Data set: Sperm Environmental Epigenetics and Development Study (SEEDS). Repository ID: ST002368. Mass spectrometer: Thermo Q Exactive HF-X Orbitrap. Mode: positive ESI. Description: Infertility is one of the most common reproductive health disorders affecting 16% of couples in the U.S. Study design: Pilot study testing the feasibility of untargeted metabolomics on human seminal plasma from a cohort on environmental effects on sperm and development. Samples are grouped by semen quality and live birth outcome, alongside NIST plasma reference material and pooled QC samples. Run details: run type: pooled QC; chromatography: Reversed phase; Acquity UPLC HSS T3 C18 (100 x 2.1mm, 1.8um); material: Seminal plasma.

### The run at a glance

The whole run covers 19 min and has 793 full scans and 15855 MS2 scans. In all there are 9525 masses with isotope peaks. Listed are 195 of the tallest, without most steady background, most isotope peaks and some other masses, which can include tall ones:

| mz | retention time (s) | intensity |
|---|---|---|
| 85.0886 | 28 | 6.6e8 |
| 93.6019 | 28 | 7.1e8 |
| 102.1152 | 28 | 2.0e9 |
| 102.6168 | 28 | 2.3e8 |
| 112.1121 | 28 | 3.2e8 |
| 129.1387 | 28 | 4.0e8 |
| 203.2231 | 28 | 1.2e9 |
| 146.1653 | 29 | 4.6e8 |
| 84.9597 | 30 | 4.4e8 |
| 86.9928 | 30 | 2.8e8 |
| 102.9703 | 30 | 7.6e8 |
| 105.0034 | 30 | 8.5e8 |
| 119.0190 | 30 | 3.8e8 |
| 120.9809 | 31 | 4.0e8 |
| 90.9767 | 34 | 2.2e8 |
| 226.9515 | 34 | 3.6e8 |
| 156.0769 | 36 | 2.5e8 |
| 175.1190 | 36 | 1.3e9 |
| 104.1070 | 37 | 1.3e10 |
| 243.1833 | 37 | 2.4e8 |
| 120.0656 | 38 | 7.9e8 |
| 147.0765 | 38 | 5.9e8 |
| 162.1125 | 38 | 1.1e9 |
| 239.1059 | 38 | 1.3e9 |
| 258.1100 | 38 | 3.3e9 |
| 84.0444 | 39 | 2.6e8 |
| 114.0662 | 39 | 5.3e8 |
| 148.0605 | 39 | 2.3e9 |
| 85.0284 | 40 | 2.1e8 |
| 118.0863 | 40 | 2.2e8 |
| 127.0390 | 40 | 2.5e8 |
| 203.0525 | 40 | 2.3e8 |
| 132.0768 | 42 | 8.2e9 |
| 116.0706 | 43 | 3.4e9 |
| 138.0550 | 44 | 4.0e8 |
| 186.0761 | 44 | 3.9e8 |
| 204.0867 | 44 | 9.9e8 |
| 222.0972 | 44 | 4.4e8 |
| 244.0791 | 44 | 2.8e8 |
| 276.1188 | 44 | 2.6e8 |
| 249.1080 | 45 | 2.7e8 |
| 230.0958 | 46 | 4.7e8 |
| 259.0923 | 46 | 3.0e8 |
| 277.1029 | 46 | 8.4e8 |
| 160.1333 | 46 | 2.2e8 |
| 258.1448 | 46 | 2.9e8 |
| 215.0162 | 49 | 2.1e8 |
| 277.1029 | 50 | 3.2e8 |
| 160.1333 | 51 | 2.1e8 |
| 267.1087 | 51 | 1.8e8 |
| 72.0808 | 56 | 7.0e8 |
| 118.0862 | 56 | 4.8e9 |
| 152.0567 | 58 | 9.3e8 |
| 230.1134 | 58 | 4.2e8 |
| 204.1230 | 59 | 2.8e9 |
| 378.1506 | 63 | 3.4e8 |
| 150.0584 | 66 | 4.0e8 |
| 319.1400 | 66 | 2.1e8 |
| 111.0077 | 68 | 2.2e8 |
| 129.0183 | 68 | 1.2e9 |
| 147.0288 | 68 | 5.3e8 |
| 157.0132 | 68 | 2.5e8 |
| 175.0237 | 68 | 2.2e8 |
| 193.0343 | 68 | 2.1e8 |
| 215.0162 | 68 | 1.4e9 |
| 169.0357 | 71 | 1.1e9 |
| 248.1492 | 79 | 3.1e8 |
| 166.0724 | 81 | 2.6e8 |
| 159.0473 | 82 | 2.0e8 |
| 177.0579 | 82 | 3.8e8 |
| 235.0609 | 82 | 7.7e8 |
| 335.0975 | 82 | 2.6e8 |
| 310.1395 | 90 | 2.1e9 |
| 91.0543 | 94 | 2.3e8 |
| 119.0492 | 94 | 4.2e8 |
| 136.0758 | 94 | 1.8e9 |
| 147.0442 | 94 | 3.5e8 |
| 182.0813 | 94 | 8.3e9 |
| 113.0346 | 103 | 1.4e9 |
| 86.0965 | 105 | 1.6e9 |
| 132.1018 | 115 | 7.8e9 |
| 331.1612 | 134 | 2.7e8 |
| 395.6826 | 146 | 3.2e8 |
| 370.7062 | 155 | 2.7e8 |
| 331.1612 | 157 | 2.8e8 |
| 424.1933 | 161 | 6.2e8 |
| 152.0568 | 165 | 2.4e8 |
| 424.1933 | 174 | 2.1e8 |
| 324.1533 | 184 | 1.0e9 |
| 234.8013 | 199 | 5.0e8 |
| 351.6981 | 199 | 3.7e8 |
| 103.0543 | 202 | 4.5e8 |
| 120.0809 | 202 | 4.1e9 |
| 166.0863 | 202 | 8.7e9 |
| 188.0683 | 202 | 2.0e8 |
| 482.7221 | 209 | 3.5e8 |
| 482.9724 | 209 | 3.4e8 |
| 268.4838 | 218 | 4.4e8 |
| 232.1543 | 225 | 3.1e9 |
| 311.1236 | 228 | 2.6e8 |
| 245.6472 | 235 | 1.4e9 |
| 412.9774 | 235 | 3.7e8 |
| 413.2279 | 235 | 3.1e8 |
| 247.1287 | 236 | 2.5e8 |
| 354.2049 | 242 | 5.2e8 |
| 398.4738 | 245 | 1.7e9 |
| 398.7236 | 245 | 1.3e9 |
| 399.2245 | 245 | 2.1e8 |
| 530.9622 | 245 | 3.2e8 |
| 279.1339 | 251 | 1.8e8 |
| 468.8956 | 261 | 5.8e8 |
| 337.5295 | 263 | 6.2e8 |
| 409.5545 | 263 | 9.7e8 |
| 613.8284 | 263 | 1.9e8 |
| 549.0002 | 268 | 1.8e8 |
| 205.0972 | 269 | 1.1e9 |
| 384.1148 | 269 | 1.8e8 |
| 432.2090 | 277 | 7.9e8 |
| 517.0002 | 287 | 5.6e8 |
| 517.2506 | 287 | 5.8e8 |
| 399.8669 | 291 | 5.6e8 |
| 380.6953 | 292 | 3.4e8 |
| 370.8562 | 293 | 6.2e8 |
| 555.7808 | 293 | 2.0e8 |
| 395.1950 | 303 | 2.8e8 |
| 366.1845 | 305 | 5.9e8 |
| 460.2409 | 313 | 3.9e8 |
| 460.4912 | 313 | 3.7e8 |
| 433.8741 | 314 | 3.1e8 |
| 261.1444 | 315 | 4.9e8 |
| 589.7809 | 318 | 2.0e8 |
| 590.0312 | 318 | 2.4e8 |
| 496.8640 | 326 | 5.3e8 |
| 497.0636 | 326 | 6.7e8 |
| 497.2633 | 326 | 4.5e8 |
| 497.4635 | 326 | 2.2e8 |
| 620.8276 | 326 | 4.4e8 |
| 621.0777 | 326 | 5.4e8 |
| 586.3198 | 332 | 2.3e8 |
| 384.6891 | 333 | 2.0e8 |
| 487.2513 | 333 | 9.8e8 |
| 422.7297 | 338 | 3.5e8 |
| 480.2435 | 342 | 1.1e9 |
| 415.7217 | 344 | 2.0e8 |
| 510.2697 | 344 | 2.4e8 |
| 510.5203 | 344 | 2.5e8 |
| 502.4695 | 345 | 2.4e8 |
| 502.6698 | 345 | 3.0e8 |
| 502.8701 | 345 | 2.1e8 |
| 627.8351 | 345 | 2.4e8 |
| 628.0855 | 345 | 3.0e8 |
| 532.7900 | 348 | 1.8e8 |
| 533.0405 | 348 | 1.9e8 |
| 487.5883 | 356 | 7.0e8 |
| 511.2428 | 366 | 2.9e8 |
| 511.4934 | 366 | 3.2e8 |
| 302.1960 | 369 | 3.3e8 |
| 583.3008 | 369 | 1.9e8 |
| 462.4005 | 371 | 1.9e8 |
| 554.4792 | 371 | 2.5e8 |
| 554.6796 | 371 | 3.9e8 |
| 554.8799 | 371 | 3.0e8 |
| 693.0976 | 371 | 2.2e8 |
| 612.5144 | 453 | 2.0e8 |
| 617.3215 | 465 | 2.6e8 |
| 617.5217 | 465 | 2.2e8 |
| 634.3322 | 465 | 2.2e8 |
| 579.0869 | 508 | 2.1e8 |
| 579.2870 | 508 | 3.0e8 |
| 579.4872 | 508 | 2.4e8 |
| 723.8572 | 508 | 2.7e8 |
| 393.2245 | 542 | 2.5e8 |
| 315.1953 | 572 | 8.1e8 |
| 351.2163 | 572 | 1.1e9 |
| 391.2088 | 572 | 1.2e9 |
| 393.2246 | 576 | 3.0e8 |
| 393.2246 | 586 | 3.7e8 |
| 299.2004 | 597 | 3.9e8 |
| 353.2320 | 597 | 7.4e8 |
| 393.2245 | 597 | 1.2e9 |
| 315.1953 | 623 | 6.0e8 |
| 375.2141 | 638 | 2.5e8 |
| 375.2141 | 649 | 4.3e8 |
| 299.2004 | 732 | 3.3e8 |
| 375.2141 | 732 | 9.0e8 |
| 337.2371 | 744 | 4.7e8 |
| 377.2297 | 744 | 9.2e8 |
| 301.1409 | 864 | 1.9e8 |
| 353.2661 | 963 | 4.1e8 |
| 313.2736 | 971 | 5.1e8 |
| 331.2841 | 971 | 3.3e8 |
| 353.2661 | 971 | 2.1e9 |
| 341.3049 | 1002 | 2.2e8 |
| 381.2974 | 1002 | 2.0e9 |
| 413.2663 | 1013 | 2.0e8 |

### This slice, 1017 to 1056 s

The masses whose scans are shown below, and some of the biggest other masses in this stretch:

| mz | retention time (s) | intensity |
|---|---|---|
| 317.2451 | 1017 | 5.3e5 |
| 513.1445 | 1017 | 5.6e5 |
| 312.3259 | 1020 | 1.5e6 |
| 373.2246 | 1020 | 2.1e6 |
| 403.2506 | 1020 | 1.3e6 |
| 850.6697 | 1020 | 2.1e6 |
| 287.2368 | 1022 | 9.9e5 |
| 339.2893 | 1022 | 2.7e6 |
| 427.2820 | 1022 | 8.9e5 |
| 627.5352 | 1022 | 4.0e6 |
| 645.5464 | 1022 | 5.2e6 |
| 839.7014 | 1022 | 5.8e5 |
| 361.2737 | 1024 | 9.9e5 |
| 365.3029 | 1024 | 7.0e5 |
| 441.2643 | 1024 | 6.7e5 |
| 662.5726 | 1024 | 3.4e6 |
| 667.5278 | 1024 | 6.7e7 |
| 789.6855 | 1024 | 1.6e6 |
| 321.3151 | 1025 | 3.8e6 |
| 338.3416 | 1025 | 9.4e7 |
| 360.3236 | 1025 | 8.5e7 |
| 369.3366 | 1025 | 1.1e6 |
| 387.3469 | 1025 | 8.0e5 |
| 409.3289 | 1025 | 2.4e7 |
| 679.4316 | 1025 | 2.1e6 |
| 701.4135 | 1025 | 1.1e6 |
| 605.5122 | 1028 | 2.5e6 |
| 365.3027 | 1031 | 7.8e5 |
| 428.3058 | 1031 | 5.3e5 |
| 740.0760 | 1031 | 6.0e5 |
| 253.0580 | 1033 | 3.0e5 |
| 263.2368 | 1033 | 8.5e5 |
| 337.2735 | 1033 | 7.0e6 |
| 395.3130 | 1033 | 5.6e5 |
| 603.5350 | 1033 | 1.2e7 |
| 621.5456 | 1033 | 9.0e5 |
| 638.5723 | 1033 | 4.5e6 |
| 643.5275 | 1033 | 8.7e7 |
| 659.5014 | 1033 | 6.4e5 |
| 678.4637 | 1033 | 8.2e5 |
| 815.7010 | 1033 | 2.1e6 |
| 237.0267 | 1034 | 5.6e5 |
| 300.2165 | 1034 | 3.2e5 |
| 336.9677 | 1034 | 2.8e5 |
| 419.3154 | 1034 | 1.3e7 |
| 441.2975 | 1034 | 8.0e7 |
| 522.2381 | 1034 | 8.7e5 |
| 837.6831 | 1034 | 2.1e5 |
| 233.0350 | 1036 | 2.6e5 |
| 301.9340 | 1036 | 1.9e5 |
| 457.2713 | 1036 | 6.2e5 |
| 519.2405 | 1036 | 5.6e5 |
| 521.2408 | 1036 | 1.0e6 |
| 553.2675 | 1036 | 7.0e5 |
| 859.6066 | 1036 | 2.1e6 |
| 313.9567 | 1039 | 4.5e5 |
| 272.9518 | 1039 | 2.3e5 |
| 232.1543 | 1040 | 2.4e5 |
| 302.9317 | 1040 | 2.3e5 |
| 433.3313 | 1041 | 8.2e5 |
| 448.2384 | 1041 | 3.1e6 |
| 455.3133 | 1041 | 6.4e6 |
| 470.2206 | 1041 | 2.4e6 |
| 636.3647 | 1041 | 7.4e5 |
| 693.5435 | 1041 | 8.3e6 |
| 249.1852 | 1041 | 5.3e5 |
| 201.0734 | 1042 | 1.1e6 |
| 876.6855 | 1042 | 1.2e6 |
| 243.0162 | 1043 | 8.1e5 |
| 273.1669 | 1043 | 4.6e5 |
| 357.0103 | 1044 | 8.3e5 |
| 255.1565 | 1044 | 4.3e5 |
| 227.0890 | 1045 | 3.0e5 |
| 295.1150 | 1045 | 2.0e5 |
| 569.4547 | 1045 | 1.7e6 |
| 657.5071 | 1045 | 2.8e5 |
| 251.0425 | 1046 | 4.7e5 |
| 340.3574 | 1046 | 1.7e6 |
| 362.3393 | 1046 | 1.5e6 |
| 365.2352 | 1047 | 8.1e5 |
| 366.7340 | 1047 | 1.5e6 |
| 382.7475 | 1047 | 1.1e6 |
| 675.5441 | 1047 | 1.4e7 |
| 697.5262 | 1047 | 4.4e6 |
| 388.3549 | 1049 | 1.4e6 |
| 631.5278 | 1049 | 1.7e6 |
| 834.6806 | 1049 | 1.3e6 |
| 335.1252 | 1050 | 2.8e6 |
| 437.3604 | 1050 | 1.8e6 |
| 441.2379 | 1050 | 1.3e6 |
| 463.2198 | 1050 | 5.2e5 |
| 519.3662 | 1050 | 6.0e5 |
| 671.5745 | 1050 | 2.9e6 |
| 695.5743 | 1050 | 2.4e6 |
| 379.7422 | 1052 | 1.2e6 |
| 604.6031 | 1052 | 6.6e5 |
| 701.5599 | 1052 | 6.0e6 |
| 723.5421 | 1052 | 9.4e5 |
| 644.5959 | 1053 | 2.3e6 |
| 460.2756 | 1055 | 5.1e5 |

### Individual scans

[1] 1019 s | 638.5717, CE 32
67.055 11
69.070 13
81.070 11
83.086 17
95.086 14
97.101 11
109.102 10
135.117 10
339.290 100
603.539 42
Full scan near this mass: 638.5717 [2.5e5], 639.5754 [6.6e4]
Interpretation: Ion formula probably C39H76NO5+.
Fragment ions: m/z 67.055 C5H7+ | m/z 69.070 C5H9+ | m/z 81.070 C6H9+ | m/z 83.086 C6H11+ | m/z 95.086 C7H11+ | m/z 97.101 C7H13+ | m/z 109.102 C8H13+ | m/z 135.117 C10H15+ | m/z 339.290 C21H39O3+

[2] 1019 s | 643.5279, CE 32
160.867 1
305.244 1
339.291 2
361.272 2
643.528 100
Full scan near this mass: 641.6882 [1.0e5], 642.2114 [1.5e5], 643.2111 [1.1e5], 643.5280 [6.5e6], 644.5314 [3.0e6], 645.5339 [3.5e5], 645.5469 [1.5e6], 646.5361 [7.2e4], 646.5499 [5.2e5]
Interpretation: Elutes with scan 1, and the two masses fit one molecule, C39H72O5, as [M+NH4]+ there and [M+Na]+ here. That would make the ion C39H72NaO5+.
Fragment ions: m/z 339.291 C21H39O3+ | m/z 361.272 C21H38NaO3+ | m/z 643.528 C39H72NaO5+ (precursor)

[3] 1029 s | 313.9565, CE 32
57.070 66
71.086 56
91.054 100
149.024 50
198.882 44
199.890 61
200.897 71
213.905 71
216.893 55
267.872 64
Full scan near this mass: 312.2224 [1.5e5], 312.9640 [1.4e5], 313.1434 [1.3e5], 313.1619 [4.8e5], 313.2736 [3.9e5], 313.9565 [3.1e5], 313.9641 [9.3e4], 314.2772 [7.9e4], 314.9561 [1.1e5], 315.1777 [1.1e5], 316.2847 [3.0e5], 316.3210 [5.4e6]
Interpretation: Likely inorganic or metal-containing ion. A better scan would help confirm this. The spectrum may be mixed.

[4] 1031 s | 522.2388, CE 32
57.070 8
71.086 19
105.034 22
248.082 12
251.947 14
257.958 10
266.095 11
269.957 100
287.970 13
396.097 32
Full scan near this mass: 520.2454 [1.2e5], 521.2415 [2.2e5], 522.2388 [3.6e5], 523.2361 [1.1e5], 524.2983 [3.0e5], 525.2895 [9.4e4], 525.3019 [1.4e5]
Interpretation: Small ions: 71.086 C5H11+, 57.070 C4H9+.

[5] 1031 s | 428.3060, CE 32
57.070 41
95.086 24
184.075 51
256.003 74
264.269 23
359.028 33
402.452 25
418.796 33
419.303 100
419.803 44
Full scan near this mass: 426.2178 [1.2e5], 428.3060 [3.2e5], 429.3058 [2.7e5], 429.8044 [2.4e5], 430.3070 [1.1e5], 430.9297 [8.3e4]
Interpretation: Small ions: 95.086 C7H11+, 57.070 C4H9+.

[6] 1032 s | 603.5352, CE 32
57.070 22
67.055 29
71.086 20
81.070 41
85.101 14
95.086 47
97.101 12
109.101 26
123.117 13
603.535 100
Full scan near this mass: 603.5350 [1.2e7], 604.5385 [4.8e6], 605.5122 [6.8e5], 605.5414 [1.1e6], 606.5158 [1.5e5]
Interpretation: This mass peaks at the same time as that of scan 1, and the two masses fit one molecule, C39H72O5, as [M+NH4]+ there and [M+H-H2O]+ here. The ion is then C39H71O4+.
Fragment ions: m/z 57.070 C4H9+ | m/z 67.055 C5H7+ | m/z 71.086 C5H11+ | m/z 81.070 C6H9+ | m/z 85.101 C6H13+ | m/z 95.086 C7H11+ | m/z 97.101 C7H13+ | m/z 109.101 C8H13+ | m/z 123.117 C9H15+ | m/z 603.535 C39H71O4+ (precursor)

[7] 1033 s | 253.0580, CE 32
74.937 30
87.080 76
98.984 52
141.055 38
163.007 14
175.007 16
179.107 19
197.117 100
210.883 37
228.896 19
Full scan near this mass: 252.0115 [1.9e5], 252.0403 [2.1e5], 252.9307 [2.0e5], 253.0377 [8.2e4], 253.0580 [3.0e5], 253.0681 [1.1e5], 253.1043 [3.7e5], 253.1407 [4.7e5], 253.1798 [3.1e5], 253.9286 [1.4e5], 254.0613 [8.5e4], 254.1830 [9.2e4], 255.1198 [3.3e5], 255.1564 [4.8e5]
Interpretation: Small ions: 141.055 C7H9O3+, 87.080 C5H11O+. The spectrum may be mixed.

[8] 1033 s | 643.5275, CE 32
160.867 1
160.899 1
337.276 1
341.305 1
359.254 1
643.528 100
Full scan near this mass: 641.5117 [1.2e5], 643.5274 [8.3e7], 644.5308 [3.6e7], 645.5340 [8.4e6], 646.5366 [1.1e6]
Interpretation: This mass peaks at the same time as that of scan 1, and together they fit one molecule, C39H72O5, as [M+NH4]+ there and [M+Na]+ here. The ion is then C39H72NaO5+.

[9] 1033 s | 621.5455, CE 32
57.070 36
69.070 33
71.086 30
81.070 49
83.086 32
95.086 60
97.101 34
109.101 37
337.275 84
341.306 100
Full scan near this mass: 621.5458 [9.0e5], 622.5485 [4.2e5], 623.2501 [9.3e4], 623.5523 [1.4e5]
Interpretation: This mass peaks at the same time as that of scan 2, and together they fit one molecule, C39H72O5, as [M+Na]+ there and [M+H]+ here. That would make the ion C39H73O5+.
Fragment ions: m/z 57.070 C4H9+ | m/z 69.070 C5H9+ | m/z 71.086 C5H11+ | m/z 81.070 C6H9+ | m/z 83.086 C6H11+ | m/z 95.086 C7H11+ | m/z 97.101 C7H13+ | m/z 109.101 C8H13+ | m/z 337.275 C21H37O3+ | m/z 341.306 C21H41O3+

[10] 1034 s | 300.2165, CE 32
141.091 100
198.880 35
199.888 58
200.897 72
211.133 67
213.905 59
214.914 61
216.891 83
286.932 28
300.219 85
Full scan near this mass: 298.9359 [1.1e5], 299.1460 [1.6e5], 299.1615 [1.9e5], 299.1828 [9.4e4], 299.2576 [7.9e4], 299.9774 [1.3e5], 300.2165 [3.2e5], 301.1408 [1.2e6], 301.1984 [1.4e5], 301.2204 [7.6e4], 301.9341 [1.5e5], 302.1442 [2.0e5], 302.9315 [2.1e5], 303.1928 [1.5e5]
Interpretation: Small ions: 141.091 C8H13O2+.

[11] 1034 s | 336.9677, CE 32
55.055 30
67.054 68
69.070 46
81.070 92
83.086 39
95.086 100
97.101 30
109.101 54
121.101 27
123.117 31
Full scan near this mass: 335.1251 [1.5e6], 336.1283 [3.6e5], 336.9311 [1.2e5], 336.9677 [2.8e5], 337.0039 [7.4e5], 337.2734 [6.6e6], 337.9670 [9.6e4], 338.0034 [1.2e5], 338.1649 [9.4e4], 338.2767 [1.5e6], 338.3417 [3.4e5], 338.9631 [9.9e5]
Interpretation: Likely inorganic or metal-containing ion. A better scan would help confirm this. The spectrum may be mixed.

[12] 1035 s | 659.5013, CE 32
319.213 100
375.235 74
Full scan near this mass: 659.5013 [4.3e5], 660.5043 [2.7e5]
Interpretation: This mass peaks at the same time as that of scan 2, and the two masses fit one molecule, C39H72O5, as [M+Na]+ there and [M+K]+ here. That would make the ion C39H72KO5+.

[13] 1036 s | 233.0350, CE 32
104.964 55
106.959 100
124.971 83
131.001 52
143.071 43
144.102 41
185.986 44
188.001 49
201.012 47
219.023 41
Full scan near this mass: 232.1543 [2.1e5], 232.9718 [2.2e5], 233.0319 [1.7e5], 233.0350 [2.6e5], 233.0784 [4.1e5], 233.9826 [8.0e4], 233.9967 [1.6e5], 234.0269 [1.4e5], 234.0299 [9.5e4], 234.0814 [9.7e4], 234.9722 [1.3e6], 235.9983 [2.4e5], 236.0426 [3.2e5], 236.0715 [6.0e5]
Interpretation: Unknown. The spectrum may be mixed.

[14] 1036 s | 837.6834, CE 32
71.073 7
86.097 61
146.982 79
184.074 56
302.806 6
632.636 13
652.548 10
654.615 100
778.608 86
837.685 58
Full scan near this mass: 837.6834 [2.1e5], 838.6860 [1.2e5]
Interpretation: Probably SM 42:1;O2, C47H95N2O6P, as [M+Na]+.
Fragment ions: m/z 86.097 C5H12N+ | m/z 146.982 C2H5NaO4P+ | m/z 654.615 C42H81NNaO2+ | m/z 778.608 C44H86NNaO6P+ (loss of C3H9N) | m/z 837.685 C47H95N2NaO6P+ (precursor)

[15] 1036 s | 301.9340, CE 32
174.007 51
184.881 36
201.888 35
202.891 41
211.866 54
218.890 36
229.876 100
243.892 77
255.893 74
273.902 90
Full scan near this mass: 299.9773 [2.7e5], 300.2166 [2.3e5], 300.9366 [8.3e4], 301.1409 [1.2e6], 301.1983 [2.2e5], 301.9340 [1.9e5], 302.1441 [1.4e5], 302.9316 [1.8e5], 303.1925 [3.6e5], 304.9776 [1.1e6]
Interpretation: Likely inorganic or metal-containing ion. The spectrum may be mixed.

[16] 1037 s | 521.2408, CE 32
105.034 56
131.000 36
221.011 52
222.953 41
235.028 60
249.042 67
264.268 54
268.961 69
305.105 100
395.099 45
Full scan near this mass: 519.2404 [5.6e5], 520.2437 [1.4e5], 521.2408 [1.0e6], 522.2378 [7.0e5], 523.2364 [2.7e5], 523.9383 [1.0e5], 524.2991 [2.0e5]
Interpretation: No confident match or formula.

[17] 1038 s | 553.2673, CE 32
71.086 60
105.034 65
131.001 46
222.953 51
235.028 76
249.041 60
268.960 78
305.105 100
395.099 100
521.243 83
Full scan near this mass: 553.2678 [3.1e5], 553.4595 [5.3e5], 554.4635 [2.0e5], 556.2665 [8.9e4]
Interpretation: Losses from the precursor: CH4O to 521.243. Small ions: 71.086 C5H11+. The spectrum may be mixed.

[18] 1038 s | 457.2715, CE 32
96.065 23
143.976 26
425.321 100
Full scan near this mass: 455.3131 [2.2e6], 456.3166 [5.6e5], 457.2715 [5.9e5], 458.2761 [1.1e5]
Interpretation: Ion formula C26H42KO4+; adduct and structure open. This ion alone may not settle the call.

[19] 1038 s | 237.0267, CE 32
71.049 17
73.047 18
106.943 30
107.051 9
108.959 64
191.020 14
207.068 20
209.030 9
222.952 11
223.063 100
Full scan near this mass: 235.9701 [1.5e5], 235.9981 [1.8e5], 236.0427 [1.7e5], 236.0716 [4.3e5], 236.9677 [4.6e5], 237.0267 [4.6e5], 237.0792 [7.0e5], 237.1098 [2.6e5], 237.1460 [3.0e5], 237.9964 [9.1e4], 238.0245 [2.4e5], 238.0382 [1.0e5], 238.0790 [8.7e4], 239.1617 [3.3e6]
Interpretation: Small ions: 71.049 C4H7O+. The spectrum may be mixed.

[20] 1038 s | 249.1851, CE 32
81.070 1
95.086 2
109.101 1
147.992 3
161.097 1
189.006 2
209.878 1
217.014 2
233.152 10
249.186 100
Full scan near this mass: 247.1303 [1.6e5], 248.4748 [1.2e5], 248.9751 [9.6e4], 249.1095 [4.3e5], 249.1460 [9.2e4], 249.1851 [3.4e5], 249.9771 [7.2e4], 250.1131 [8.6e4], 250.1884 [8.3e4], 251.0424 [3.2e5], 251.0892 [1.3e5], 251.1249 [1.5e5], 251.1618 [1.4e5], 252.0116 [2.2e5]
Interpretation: Ion formula C16H25O2+; adduct and structure open. A better scan would help confirm this. The spectrum may be mixed.

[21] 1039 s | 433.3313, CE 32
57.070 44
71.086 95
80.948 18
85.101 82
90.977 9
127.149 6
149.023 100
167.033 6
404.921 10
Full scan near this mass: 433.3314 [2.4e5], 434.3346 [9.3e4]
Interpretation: C27H45O4+; most likely C27H44O4 as [M+H]+. No structure assigned. Likely class: Benzene and substituted derivatives.
Fragment ions: m/z 57.070 C4H9+ | m/z 71.086 C5H11+ | m/z 85.101 C6H13+ | m/z 127.149 C9H19+ | m/z 149.023 C8H5O3+ | m/z 167.033 C8H7O4+
Structure candidates for C27H44O4 [M+H]+, most likely first: CC(C)CCCCCCCOC(=O)c1ccccc1C(=O)OCCCCCCC(C)C (14%) | 2-O-decyl 1-O-nonyl benzene-1,2-dicarboxylate, CCCCCCCCCCOC(=O)c1ccccc1C(=O)OCCCCCCCCC (9%) | something else (77%)

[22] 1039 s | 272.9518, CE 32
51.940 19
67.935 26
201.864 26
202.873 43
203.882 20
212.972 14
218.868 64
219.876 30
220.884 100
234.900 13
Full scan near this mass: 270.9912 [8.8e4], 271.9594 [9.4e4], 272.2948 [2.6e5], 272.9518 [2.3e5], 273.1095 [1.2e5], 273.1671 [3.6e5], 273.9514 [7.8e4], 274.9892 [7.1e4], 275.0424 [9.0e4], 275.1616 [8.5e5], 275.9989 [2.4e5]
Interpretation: Likely inorganic or metal-containing ion. The spectrum may be mixed.

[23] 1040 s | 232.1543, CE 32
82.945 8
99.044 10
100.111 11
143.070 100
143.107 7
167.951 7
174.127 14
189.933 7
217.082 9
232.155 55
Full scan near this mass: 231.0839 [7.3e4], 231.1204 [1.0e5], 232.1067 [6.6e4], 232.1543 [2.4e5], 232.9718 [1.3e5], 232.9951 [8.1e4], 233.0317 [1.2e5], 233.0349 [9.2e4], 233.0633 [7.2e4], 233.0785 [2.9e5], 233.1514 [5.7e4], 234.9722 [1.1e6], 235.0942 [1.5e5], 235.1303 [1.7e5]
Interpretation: Ion formula probably C11H22NO4+.
Fragment ions: m/z 99.044 C5H7O2+ | m/z 100.111 C6H14N+ | m/z 143.070 C7H11O3+ (loss of C4H11NO) | m/z 143.107 C8H15O2+ (loss of C3H7NO2) | m/z 232.155 C11H22NO4+ (precursor)

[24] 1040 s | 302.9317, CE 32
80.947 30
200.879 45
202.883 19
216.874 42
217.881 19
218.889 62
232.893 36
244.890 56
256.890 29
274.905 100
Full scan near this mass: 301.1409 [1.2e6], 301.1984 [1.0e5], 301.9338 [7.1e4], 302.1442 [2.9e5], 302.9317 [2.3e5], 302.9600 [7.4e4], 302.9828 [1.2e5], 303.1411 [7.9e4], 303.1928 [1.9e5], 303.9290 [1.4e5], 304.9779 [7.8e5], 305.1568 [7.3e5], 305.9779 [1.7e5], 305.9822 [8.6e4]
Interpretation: Likely inorganic or metal-containing ion. The spectrum may be mixed.

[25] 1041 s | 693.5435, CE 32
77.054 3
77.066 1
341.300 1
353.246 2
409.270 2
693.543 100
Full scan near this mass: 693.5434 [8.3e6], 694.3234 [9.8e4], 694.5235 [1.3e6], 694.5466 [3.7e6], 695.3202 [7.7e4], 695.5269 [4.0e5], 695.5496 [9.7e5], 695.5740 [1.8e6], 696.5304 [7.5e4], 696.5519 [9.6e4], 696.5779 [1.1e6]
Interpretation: Ion formula probably C43H74NaO5+. A better scan would help confirm this.

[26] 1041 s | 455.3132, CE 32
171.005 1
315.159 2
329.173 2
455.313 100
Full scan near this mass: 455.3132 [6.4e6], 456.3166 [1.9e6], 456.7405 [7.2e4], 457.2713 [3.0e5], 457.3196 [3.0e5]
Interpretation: Comes out with scan 21, and together they fit one molecule, C27H44O4, as [M+H]+ there and [M+Na]+ here. That would make the ion C27H44NaO4+.
Fragment ions: m/z 329.173 C18H26NaO4+ | m/z 455.313 C27H44NaO4+ (precursor)

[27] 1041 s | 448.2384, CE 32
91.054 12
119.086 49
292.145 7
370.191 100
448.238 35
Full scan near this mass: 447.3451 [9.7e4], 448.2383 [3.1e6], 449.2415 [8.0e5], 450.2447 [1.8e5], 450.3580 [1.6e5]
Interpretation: 2-(2H-Benzotriazol-2-yl)-4,6-bis(1-methyl-1-phenylethyl)phenol, C30H29N3O, [M+H]+, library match (level 2). SMILES CC(C)(c1ccccc1)c1cc(-n2nc3ccccc3n2)c(O)c(C(C)(C)c2ccccc2)c1.
Fragment ions: m/z 91.054 C7H7+ | m/z 119.086 C9H11+ (piece *C(C)(C)c1ccccc1) | m/z 292.145 C18H18N3O+ | m/z 370.191 C24H24N3O+ (loss of C6H6) | m/z 448.238 C30H30N3O+ (precursor)

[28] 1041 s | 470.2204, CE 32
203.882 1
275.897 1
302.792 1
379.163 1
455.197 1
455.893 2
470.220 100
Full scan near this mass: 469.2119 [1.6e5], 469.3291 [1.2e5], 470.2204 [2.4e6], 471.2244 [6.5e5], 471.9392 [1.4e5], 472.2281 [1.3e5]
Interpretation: Comes out with scan 27, and together they fit one molecule, C30H29N3O, as [M+H]+ there and [M+Na]+ here. So this ion is probably C30H29N3NaO+.

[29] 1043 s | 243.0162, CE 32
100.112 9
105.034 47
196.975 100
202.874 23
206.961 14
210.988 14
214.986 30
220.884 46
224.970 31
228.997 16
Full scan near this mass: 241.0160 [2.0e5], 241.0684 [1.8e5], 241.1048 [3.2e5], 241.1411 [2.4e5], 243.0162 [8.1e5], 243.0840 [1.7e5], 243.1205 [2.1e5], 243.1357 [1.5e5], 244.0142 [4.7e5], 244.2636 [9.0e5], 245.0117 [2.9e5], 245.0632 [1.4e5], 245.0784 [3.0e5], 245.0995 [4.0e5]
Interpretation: Likely inorganic or metal-containing ion.

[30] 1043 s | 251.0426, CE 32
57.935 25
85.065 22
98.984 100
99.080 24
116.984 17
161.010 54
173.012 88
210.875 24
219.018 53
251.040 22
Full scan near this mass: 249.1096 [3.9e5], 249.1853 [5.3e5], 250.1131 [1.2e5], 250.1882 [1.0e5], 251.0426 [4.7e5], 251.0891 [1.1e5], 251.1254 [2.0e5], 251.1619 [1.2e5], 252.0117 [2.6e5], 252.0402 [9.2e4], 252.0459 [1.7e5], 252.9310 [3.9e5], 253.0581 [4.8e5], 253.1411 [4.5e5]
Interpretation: Small ions: 99.080 C6H11O+, 85.065 C5H9O+.

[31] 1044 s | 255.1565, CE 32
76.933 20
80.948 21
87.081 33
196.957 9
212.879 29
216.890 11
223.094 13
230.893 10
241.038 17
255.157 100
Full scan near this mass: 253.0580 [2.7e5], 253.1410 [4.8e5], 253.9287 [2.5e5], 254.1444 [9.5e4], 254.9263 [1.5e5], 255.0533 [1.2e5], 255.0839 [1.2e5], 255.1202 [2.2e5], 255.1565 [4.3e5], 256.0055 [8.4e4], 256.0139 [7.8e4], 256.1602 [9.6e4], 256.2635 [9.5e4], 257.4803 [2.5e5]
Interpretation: Small ions: 87.081 C5H11O+. The spectrum may be mixed.

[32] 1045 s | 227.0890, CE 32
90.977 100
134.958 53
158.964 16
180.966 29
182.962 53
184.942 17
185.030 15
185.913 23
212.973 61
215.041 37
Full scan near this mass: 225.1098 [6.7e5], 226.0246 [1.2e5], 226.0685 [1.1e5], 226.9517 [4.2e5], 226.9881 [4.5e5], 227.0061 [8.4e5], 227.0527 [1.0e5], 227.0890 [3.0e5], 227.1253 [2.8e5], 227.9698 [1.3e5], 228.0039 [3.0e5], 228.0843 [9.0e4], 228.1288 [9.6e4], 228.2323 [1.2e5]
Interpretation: Likely inorganic or metal-containing ion. The spectrum may be mixed.

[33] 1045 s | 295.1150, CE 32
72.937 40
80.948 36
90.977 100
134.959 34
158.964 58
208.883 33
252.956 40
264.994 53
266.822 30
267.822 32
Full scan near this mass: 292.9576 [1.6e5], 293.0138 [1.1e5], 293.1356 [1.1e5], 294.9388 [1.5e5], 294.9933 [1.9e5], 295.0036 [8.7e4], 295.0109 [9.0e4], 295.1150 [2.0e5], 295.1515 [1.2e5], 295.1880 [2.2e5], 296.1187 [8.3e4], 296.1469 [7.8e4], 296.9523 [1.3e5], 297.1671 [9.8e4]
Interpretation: Likely inorganic or metal-containing ion. The spectrum may be mixed.

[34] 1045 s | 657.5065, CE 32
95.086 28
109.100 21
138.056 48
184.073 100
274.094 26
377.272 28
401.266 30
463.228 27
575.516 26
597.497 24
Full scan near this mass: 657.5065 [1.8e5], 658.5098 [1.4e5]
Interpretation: Small ions: 95.086 C7H11+.

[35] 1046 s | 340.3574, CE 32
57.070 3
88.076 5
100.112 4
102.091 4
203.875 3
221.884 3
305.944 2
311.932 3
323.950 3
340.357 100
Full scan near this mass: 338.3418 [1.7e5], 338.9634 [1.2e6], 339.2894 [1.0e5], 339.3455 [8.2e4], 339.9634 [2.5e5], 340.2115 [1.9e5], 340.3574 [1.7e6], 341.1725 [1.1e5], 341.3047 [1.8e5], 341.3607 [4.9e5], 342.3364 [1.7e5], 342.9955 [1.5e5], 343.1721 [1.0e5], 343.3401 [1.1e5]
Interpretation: Ion formula probably C22H46NO+.

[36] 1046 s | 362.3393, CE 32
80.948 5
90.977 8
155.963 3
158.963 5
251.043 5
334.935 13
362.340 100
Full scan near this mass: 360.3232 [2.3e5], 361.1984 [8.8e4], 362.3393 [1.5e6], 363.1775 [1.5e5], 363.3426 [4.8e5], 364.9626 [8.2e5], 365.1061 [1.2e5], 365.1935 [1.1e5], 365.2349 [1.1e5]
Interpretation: Ion formula C22H45NNaO+; adduct and structure open. This ion alone may not settle the call.

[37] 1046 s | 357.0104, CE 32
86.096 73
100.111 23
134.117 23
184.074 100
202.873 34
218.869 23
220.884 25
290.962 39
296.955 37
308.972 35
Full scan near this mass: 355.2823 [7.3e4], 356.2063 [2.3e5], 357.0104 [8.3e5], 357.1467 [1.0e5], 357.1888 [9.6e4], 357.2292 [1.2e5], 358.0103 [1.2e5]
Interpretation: Likely inorganic or metal-containing ion.

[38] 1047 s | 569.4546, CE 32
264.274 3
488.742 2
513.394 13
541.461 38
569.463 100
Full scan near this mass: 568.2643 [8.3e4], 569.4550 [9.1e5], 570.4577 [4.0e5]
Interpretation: Losses from the precursor: CO to 541.461. Ranked ion formulas (unconfirmed): C37H61O4+ 0.15.

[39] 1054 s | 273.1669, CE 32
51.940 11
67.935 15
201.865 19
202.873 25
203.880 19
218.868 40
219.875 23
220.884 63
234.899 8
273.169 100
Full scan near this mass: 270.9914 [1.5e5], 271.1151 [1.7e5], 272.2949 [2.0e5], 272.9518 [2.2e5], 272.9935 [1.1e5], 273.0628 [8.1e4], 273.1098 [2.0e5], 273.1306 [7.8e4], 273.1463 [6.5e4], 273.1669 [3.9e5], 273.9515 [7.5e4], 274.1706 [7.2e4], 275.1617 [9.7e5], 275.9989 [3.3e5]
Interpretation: Likely inorganic or metal-containing ion. The spectrum may be mixed.

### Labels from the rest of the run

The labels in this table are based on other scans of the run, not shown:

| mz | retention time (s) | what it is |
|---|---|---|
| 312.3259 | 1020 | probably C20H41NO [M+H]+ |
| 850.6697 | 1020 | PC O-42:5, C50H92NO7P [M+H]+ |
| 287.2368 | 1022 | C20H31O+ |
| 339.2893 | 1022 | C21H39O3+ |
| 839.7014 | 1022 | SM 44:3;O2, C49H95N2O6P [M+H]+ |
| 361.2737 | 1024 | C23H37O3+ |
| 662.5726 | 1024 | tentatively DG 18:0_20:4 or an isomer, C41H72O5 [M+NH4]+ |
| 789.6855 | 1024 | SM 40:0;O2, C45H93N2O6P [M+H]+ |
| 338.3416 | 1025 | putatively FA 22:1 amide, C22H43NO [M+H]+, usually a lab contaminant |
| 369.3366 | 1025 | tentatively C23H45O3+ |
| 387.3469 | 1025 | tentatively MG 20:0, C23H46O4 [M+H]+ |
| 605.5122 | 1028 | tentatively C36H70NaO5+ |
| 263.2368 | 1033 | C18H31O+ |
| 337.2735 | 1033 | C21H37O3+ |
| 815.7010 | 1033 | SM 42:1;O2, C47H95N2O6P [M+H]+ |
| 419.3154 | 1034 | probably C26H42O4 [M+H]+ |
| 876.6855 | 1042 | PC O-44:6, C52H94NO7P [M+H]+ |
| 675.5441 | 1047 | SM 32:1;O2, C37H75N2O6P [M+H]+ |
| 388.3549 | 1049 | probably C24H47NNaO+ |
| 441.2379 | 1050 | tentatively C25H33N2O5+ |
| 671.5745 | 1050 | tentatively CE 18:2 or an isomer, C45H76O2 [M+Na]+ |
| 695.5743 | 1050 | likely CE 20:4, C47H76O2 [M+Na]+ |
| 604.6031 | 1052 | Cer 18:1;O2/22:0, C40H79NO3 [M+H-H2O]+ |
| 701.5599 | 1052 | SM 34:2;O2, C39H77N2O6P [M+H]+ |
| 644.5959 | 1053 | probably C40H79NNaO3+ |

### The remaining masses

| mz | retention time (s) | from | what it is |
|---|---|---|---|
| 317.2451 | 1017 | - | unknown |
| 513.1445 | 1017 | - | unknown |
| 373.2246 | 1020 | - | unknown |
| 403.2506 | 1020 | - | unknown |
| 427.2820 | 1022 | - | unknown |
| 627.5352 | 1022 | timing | probably [M+H-H2O]+ of the molecule that gives 662.5726 (tentatively DG 18:0_20:4 or an isomer) |
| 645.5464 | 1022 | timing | probably [M+H]+ of the molecule that gives 662.5726 (tentatively DG 18:0_20:4 or an isomer) |
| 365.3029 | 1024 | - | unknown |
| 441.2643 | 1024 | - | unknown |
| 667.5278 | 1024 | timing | probably [M+Na]+ of the molecule that gives 662.5726 (tentatively DG 18:0_20:4 or an isomer) |
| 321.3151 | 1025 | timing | probably [M+H-NH3]+ of the molecule that gives 338.3416 (putatively FA 22:1 amide), usually a lab contaminant |
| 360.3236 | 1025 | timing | probably [M+Na]+ of the molecule that gives 338.3416 (putatively FA 22:1 amide), usually a lab contaminant |
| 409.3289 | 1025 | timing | probably [M+Na]+ of the molecule that gives 387.3469 (tentatively MG 20:0) |
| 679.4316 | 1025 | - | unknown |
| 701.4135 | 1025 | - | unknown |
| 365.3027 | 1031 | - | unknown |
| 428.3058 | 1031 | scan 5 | unknown |
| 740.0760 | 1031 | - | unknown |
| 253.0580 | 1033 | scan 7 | unknown |
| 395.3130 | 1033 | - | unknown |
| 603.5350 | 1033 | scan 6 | tentatively C39H71O4+ |
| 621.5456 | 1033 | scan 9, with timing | probably [M+H]+ of the molecule that gives 643.5275 (C39H72O5) |
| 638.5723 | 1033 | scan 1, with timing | probably [M+NH4]+ of the molecule that gives 643.5275 (C39H72O5) |
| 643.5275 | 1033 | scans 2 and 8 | probably C39H72O5 [M+Na]+ |
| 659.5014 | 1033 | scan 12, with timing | probably [M+K]+ of the molecule that gives 643.5275 (C39H72O5) |
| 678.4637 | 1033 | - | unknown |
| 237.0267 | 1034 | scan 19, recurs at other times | unknown (perhaps background, or a peak's tail) |
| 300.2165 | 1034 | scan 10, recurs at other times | unknown (perhaps background, or a peak's tail) |
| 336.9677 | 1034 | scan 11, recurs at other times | probably an inorganic or metal-containing ion (perhaps background, or a peak's tail) |
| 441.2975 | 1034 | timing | probably [M+Na]+ of the molecule that gives 419.3154 (C26H42O4) |
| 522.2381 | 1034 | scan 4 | unknown |
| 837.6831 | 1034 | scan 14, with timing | probably [M+Na]+ of the molecule that gives 815.7010 (SM 42:1;O2) |
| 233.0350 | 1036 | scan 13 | unknown |
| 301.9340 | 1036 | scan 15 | probably an inorganic or metal-containing ion |
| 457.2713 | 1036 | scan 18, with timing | probably [M+K]+ of the molecule that gives 419.3154 (C26H42O4) |
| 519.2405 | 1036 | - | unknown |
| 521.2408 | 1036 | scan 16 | unknown |
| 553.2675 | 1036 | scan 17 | unknown |
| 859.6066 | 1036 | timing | probably [2M+Na]+ of the molecule that gives 419.3154 (C26H42O4) |
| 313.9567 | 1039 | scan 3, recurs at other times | probably an inorganic or metal-containing ion (perhaps background, or a peak's tail) |
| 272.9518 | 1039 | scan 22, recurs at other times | probably an inorganic or metal-containing ion (perhaps background, or a peak's tail) |
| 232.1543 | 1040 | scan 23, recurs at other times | tentatively C11H22NO4+ (perhaps background, or a peak's tail) |
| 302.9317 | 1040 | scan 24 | probably an inorganic or metal-containing ion |
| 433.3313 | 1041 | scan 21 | probably C27H44O4 [M+H]+ |
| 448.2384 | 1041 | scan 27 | putatively 2-(2H-Benzotriazol-2-yl)-4,6-bis(1-methyl-1-phenylethyl)phenol, C30H29N3O [M+H]+, usually a lab contaminant |
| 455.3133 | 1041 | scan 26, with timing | probably [M+Na]+ of the molecule that gives 433.3313 (C27H44O4) |
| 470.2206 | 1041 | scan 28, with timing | probably [M+Na]+ of the molecule that gives 448.2384 (C30H29N3O), usually a lab contaminant |
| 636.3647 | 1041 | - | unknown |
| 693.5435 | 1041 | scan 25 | tentatively C43H74NaO5+ |
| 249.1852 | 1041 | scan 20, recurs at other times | probably C16H25O2+ (the spectrum may be mixed) (perhaps background, or a peak's tail) |
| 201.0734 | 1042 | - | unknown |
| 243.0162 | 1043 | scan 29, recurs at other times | probably an inorganic or metal-containing ion (perhaps background, or a peak's tail) |
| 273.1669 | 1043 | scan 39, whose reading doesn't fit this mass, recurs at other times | unknown (perhaps background, or a peak's tail) |
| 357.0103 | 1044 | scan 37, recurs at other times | probably an inorganic or metal-containing ion (perhaps background, or a peak's tail) |
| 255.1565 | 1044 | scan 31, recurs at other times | unknown (perhaps background, or a peak's tail) |
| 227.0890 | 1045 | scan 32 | probably an inorganic or metal-containing ion |
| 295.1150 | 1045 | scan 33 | probably an inorganic or metal-containing ion |
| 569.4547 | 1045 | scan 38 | unknown |
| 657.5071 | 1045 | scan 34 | unknown |
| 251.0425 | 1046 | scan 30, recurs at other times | unknown (perhaps background, or a peak's tail) |
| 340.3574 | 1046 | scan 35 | tentatively C22H46NO+ |
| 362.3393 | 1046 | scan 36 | probably C22H45NNaO+ |
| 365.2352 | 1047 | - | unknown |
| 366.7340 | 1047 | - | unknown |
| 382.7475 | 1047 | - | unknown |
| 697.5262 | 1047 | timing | probably [M+Na]+ of the molecule that gives 675.5441 (SM 32:1;O2) |
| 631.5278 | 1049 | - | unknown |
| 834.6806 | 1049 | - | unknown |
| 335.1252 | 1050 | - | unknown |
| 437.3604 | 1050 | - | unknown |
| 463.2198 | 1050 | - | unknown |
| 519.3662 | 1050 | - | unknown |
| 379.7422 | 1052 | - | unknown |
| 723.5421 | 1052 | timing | probably [M+Na]+ of the molecule that gives 701.5599 (SM 34:2;O2) |
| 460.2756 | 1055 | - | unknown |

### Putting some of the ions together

- At 1024 s, 4 masses probably come from one molecule, tentatively DG 18:0_20:4 or an isomer (C41H72O5): 662.5726 [M+NH4]+, 645.5464 [M+H]+, 667.5278 [M+Na]+ and 627.5352 [M+H-H2O]+.
- At 1025 s, 3 masses probably come from one molecule, putatively FA 22:1 amide (C22H43NO), usually a lab contaminant: 338.3416 [M+H]+, 360.3236 [M+Na]+ and 321.3151 [M+H-NH3]+.
- At 1025 s, 2 masses probably come from one molecule, tentatively MG 20:0 (C23H46O4): 387.3469 [M+H]+ and 409.3289 [M+Na]+.
- At 1033 s, 2 masses probably come from one molecule, SM 42:1;O2 (C47H95N2O6P): 815.7010 [M+H]+ and 837.6831 [M+Na]+.
- At 1033 s, 4 masses probably come from one molecule, C39H72O5: 643.5275 [M+Na]+, 621.5456 [M+H]+, 638.5723 [M+NH4]+ and 659.5014 [M+K]+.
- At 1034 s, 4 masses probably come from one molecule, C26H42O4: 419.3154 [M+H]+, 441.2975 [M+Na]+, 457.2713 [M+K]+ and 859.6066 [2M+Na]+.
- At 1041 s, 2 masses probably come from one molecule, putatively 2-(2H-Benzotriazol-2-yl)-4,6-bis(1-methyl-1-phenylethyl)phenol (C30H29N3O), usually a lab contaminant: 448.2384 [M+H]+ and 470.2206 [M+Na]+.
- At 1041 s, 2 masses probably come from one molecule, C27H44O4: 433.3313 [M+H]+ and 455.3133 [M+Na]+.
- At 1047 s, 2 masses probably come from one molecule, SM 32:1;O2 (C37H75N2O6P): 675.5441 [M+H]+ and 697.5262 [M+Na]+.
- At 1052 s, 2 masses probably come from one molecule, SM 34:2;O2 (C39H77N2O6P): 701.5599 [M+H]+ and 723.5421 [M+Na]+.